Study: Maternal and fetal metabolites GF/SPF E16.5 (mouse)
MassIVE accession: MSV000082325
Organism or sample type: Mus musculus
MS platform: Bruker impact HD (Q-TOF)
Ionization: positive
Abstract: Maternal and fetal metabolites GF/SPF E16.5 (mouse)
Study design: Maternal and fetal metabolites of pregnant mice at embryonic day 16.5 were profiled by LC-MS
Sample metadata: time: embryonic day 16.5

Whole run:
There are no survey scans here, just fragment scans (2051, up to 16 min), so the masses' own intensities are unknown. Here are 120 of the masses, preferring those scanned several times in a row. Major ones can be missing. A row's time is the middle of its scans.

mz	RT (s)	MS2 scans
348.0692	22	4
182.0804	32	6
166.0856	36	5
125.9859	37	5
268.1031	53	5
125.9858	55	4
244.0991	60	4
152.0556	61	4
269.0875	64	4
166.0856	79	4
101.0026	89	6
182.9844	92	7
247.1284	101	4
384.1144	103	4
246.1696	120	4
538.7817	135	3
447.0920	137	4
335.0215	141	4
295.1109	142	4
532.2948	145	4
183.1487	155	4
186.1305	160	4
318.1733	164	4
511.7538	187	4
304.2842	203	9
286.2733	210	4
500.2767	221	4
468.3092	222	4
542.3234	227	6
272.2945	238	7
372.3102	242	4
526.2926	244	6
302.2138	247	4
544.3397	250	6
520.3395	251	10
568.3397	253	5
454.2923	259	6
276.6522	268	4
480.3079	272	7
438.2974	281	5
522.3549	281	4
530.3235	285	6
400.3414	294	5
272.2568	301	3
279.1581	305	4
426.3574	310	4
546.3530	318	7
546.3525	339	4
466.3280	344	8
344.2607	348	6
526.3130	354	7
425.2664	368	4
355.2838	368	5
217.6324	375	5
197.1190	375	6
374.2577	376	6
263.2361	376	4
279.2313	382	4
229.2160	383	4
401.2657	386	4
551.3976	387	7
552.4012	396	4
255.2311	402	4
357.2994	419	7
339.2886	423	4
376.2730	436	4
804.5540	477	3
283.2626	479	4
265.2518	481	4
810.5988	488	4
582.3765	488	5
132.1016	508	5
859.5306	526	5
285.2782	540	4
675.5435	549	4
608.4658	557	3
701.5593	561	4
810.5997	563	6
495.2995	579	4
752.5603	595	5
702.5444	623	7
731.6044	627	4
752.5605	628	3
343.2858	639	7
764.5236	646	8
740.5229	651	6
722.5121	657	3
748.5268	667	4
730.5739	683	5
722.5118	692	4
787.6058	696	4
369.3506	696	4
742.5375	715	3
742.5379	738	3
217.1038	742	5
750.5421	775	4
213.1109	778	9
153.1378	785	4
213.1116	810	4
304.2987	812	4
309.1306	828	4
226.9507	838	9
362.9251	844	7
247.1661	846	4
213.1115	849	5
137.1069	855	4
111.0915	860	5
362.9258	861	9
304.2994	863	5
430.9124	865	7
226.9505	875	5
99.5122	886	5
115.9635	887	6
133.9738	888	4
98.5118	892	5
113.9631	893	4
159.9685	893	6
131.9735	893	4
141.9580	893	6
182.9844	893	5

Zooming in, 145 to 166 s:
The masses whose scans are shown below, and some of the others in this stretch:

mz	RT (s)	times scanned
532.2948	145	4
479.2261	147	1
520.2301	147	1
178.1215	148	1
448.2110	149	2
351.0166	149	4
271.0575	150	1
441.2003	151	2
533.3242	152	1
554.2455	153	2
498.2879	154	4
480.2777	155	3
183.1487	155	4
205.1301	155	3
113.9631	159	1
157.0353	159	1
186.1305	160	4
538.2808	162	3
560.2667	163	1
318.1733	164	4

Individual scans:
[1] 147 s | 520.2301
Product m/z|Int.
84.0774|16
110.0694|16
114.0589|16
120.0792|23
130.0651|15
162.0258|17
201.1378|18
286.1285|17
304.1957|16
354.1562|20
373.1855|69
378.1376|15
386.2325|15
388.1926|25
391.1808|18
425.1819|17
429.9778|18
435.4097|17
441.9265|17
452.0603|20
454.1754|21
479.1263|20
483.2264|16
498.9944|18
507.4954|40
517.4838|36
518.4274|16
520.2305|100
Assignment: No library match. No confident formula. By mass alone: 130.0651 C9H8N+.

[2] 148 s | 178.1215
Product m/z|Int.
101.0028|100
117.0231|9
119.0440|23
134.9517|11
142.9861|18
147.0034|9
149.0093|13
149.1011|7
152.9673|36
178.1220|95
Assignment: Tentative composition C11H16NO+. A better scan would help confirm this. Much of the strong signal is not assigned to this ion.

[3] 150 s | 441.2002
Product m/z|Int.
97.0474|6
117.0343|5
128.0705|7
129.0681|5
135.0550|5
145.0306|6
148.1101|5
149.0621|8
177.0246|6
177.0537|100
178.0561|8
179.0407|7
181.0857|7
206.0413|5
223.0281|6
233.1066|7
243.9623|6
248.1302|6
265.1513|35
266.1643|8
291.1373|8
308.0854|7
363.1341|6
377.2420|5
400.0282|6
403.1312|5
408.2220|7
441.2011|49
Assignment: Tentatively Diferuloyl putrescine, COc1cc(C=CC(=O)NCCCCNC(=O)C=Cc2ccc(O)c(OC)c2)ccc1O (C24H28N2O6, [M+H]+). (p = 0.52).
Assigned peaks:
- 128.0705 = C6H10NO2+
- 135.0550 = C7H7N2O+
- 177.0537 = C10H9O3+
- 181.0857 = C10H13O3+
- 233.1066 = C16H13N2+
- 291.1373 = C20H19O2+ (C4H10N2O4 lost)
- 363.1341 = C21H19N2O4+
- 441.2011 = C24H29N2O6+ (precursor)
Possible structures for C24H28N2O6 [M+H]+ (probability):
- Diferuloyl putrescine, COc1cc(C=CC(=O)NCCCCNC(=O)C=Cc2ccc(O)c(OC)c2)ccc1O: 0.52
- COc1ccc(C=CC(=O)NCCCCNC(=O)C=Cc2ccc(OC)c(O)c2)cc1O: 0.17
- COc1cc(C=CC(=O)N(CCCCN)C(=O)C=Cc2ccc(O)c(OC)c2)ccc1O: 0.03
- other: 0.28

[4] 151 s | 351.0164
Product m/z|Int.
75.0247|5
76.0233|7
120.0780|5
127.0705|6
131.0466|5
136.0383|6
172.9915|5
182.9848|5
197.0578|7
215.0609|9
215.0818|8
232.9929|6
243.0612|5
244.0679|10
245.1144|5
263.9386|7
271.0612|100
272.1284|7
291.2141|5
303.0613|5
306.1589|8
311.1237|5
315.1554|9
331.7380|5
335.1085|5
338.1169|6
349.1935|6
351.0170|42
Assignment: Tentative composition C15H11O8S+.

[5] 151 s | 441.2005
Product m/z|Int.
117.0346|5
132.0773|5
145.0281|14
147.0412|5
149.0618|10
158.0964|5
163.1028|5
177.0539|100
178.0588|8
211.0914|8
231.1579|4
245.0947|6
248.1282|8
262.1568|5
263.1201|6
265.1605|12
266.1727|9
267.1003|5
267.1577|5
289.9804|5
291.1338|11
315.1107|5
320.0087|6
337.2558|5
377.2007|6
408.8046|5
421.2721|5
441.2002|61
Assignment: Likely Diferuloyl putrescine, COc1cc(C=CC(=O)NCCCCNC(=O)C=Cc2ccc(O)c(OC)c2)ccc1O (C24H28N2O6, [M+H]+). (p = 0.76).
Assigned peaks:
- 145.0281 = C9H5O2+
- 158.0964 = C11H12N+
- 177.0539 = C10H9O3+ feruloyl acylium
- 211.0914 = C6H15N2O6+
- 231.1579 = C12H23O4+
- 245.0947 = C18H13O+ (C6H16N2O5 lost)
- 248.1282 = C14H18NO3+ (C10H11NO3 lost)
- 262.1568 = C19H20N+ (C5H9NO6 lost)
- 266.1727 = C15H24NO3+ (C9H5NO3 lost)
- 267.1003 = C17H15O3+ (C7H14N2O3 lost)
- 267.1577 = C15H23O4+ (C9H6N2O2 lost)
- 291.1338 = C15H19N2O4+ (C9H10O2 lost)
- 441.2002 = C24H29N2O6+ (precursor)
Possible structures for C24H28N2O6 [M+H]+ (probability):
- Diferuloyl putrescine, COc1cc(C=CC(=O)NCCCCNC(=O)C=Cc2ccc(O)c(OC)c2)ccc1O: 0.76
- COc1cc(C=CC(=O)N(CCCCN)C(=O)C=Cc2ccc(O)c(OC)c2)ccc1O: 0.05
- COc1ccc(C=CC(=O)NCCCCNC(=O)C=Cc2ccc(OC)c(O)c2)cc1O: 0.04
- other: 0.15

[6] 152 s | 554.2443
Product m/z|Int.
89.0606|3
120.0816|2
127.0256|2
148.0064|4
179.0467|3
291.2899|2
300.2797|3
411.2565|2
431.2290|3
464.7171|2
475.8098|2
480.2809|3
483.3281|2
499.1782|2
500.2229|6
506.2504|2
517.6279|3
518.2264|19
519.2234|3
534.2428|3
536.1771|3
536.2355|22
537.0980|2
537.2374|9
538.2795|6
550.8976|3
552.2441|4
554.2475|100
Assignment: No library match. Ranked ion formulas (unconfirmed): C30H34F2N3O5+ 0.17. Precursor loses H2O to 536.2355. By mass alone: 89.0606 C4H9O2+.

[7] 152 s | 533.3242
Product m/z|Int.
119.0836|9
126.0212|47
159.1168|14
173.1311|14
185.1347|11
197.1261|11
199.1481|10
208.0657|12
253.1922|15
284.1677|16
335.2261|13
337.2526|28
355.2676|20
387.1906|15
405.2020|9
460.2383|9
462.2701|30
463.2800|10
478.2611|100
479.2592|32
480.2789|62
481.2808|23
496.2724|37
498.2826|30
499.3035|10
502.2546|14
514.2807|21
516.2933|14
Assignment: Likely formula C26H45NO7S ([M+NH4]+, ion C26H49N2O7S+). (p = 0.80).
Assigned peaks:
- 126.0212 = C2H8NO3S+
- 159.1168 = C12H15+
- 173.1311 = C13H17+
- 185.1347 = C11H21S+
- 199.1481 = C15H19+
- 208.0657 = C10H12N2OS+•
- 253.1922 = C19H25+
- 355.2676 = C21H39O2S+ (C5H10N2O5 lost)
- 387.1906 = C18H31N2O5S+ (C8H18O2 lost)
- 405.2020 = C18H33N2O6S+ (C8H16O lost)
- 463.2800 = C22H43N2O6S+ (C4H6O lost)
- 480.2789 = C26H42NO5S+ (2 H2O + NH3 lost)
- 498.2826 = C26H44NO6S+ (H2O + NH3 lost)
- 516.2933 = C26H46NO7S+ (NH3 lost)
Possible structures for C26H45NO7S [M+NH4]+ (probability):
- CC(CCC(=O)NCCS(=O)(=O)O)C1CCC2C3(O)CCC4CC(O)CCC4(C)C3CC(O)C12C: 0.14
- taurohyocholic acid, CC(CCC(=O)NCCS(=O)(=O)O)C1CCC2C3C(O)C(O)C4CC(O)CCC4(C)C3CCC12C: 0.03
- other: 0.83

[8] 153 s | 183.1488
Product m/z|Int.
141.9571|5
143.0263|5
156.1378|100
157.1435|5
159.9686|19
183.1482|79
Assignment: Likely formula C10H18N2O ([M+H]+, ion C10H19N2O+). A better scan would help confirm this. (p = 0.91).
Assigned peaks:
- 156.1378 = C9H18NO+ (HCN lost)
- 183.1482 = C10H19N2O+ (precursor)

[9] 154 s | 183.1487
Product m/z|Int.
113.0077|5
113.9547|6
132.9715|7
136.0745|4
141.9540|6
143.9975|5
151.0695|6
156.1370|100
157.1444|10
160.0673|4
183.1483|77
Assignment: Likely formula C10H18N2O ([M+H]+, ion C10H19N2O+). (p = 0.93).
Assigned peaks:
- 156.1370 = C9H18NO+ (HCN lost)
- 183.1483 = C10H19N2O+ (precursor)
Possible structures for C10H18N2O [M+H]+ (probability):
- 2-methyl-2-(oxolan-2-ylmethylamino)butanenitrile, CCC(C)(C#N)NCC1CCCO1: 0.04
- 2-(oxolan-2-ylmethylamino)pentanenitrile, CCCC(C#N)NCC1CCCO1: 0.03
- CN(CC1CCCO1)C(C)(C)C#N: 0.03
- other: 0.90

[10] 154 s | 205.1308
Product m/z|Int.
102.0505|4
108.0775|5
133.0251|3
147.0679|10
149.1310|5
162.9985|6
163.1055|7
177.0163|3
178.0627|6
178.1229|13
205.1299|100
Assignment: Comes out with scan 8, and the two masses fit one molecule, C10H18N2O, as [M+H]+ there and [M+Na]+ here. So this ion is probably C10H18N2NaO+.

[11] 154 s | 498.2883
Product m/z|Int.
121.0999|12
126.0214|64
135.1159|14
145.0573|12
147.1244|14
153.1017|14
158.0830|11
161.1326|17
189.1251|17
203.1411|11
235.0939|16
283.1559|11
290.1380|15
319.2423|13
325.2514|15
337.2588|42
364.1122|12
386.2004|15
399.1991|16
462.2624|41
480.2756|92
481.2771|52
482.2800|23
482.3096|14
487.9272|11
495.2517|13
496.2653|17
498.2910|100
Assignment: Appears at about the same time as scan 7, and together they fit one molecule, C26H45NO7S, as [M+NH4]+ there and [M+H-H2O]+ here. Going by this scan only: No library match. No confident formula. Precursor loses H2O to 480.2756. By mass alone: 161.1326 C12H17+, 147.1244 C5H15N4O+, 135.1159 C10H15+.

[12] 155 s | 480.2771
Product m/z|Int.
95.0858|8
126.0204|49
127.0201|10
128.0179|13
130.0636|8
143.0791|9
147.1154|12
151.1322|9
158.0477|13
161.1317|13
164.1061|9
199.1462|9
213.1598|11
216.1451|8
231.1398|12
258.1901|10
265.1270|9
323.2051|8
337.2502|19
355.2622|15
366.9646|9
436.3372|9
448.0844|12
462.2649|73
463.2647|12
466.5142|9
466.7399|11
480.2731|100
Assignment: Composition C26H42NO5S+; not identified further. (p = 0.94).
Assigned peaks:
- 95.0858 = C7H11+
- 126.0204 = C2H8NO3S+
- 127.0201 = C6H7OS+
- 130.0636 = C9H8N+
- 147.1154 = C11H15+
- 161.1317 = C12H17+
- 164.1061 = C10H14NO+
- 199.1462 = C15H19+
- 231.1398 = C12H23O2S+
- 323.2051 = C19H31O2S+ (C7H11NO3 lost)
- 337.2502 = C24H33O+
- 355.2622 = C24H35O2+ (C2H7NO3S lost)
- 462.2649 = C26H40NO4S+ (H2O lost)
- 480.2731 = C26H42NO5S+ (precursor)

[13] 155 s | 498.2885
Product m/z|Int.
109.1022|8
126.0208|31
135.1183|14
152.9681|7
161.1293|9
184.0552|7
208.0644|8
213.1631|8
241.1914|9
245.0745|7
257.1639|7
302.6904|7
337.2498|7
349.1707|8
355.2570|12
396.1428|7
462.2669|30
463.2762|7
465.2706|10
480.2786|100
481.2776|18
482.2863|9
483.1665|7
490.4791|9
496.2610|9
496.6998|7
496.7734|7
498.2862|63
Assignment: Comes out with scan 7, and together they fit one molecule, C26H45NO7S, as [M+NH4]+ there and [M+H-H2O]+ here. The ion is then C26H44NO6S+.
Assigned peaks:
- 126.0208 = C2H8NO3S+
- 208.0644 = C7H14NO4S+
- 213.1631 = C16H21+
- 337.2498 = C24H33O+
- 462.2669 = C26H40NO4S+ (2 H2O lost)
- 480.2786 = C26H42NO5S+ (H2O lost)
- 498.2862 = C26H44NO6S+ (precursor)

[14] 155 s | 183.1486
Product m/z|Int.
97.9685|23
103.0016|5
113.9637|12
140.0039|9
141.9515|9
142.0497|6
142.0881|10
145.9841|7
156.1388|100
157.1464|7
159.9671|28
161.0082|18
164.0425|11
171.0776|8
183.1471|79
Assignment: Tentative composition C10H19N2O+. (p = 0.76).
Assigned peaks:
- 156.1388 = C9H18NO+ (HCN lost)
- 183.1471 = C10H19N2O+ (precursor)

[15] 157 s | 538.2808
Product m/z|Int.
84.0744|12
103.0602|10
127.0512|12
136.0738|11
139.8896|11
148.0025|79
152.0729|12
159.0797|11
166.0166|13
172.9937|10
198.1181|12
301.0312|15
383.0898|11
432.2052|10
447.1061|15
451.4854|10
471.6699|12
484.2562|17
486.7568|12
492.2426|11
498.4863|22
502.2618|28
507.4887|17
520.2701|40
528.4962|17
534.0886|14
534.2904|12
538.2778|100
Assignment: Likely formula C26H45NO7S ([M+Na]+, ion C26H45NNaO7S+).

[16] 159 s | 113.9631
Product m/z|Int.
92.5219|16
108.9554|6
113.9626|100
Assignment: Likely inorganic or metal-containing ion. A better scan would help confirm this. (p = 0.68)

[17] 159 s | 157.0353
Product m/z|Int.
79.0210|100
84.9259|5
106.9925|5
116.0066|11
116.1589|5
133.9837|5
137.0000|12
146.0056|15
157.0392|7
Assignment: Composition C4H13O2S2+; not identified further. (p = 0.97).
Assigned peaks:
- 79.0210 = C2H7OS+ (C2H6OS lost)

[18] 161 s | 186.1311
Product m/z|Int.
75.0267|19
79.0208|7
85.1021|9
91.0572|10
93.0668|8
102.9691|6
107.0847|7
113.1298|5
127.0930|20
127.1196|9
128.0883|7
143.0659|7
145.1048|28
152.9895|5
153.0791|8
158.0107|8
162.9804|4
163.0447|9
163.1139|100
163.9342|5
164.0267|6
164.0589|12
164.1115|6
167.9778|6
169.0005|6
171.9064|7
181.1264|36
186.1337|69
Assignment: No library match. No confident formula. By mass alone: 85.1021 C6H13+.

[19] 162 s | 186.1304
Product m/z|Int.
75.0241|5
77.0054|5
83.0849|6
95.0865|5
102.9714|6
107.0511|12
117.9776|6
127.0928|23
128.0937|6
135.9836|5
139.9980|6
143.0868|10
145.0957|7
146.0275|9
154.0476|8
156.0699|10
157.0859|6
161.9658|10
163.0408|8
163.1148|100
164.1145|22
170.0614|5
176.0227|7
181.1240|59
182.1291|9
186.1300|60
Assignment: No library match. No confident formula. By mass alone: 83.0849 C6H11+.

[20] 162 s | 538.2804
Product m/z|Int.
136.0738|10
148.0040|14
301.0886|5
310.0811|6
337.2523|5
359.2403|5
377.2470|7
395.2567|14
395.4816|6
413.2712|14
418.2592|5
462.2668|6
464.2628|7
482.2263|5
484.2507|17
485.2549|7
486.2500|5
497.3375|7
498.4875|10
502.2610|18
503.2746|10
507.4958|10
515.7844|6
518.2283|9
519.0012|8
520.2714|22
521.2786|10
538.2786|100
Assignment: Tentatively Taurocholic acid, CC(CCC(=O)NCCS(=O)(=O)O)C1CCC2C3C(O)CC4CC(O)CCC4(C)C3CC(O)C12C or a related isomer (C26H45NO7S, [M+Na]+). (p = 0.58). Likely class: Steroids and steroid derivatives.
Assigned peaks:
- 136.0738 = C6H11NNaO+
- 148.0040 = C2H7NNaO3S+
- 310.0811 = C13H19NaO5S+•
- 462.2668 = C26H40NO4S+
- 482.2263 = C23H39NaO7S+•
- 520.2714 = C26H43NNaO6S+ (H2O lost)
- 521.2786 = C26H44NNaO6S+•
- 538.2786 = C26H45NNaO7S+ (precursor)

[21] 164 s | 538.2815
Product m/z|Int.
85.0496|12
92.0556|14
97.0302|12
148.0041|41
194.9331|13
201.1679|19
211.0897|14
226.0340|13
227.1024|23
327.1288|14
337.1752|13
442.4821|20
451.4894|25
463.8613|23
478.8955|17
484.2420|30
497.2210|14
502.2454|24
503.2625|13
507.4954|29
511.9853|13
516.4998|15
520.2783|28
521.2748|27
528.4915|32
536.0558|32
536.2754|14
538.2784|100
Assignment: Tentative composition C26H45NNaO7S+.

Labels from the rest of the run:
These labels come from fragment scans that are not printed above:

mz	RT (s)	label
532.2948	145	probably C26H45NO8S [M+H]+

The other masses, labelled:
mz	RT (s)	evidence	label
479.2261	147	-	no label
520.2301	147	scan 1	no label
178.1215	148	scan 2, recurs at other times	tentatively C11H16NO+ (the spectrum may be mixed) (perhaps background, or a peak's tail)
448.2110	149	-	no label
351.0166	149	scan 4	tentatively C15H11O8S+
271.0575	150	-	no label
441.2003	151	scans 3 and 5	likely Diferuloyl putrescine, C24H28N2O6 [M+H]+
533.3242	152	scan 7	probably C26H45NO7S [M+NH4]+
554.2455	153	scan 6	no label
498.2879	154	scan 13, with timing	probably [M+H-H2O]+ of the molecule that gives 533.3242 (C26H45NO7S)
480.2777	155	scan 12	C26H42NO5S+
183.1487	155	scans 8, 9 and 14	probably C10H18N2O [M+H]+
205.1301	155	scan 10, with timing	probably [M+Na]+ of the molecule that gives 183.1487 (C10H18N2O)
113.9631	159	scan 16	probably an inorganic or metal-containing ion
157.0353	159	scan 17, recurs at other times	C4H13O2S2+ (perhaps background, or a peak's tail)
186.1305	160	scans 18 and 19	no label
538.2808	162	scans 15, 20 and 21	tentatively Taurocholic acid or an isomer, C26H45NO7S [M+Na]+
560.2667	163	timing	probably [M+2Na-H]+ of the molecule that gives 538.2808 (tentatively Taurocholic acid or an isomer)
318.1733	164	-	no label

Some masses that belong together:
- At 152 s, 2 masses probably come from one molecule, C26H45NO7S: 533.3242 [M+NH4]+ and 498.2879 [M+H-H2O]+.
- At 155 s, 2 masses probably come from one molecule, C10H18N2O: 183.1487 [M+H]+ and 205.1301 [M+Na]+.
- At 162 s, 2 masses probably come from one molecule, tentatively Taurocholic acid or an isomer (C26H45NO7S): 538.2808 [M+Na]+ and 560.2667 [M+2Na-H]+.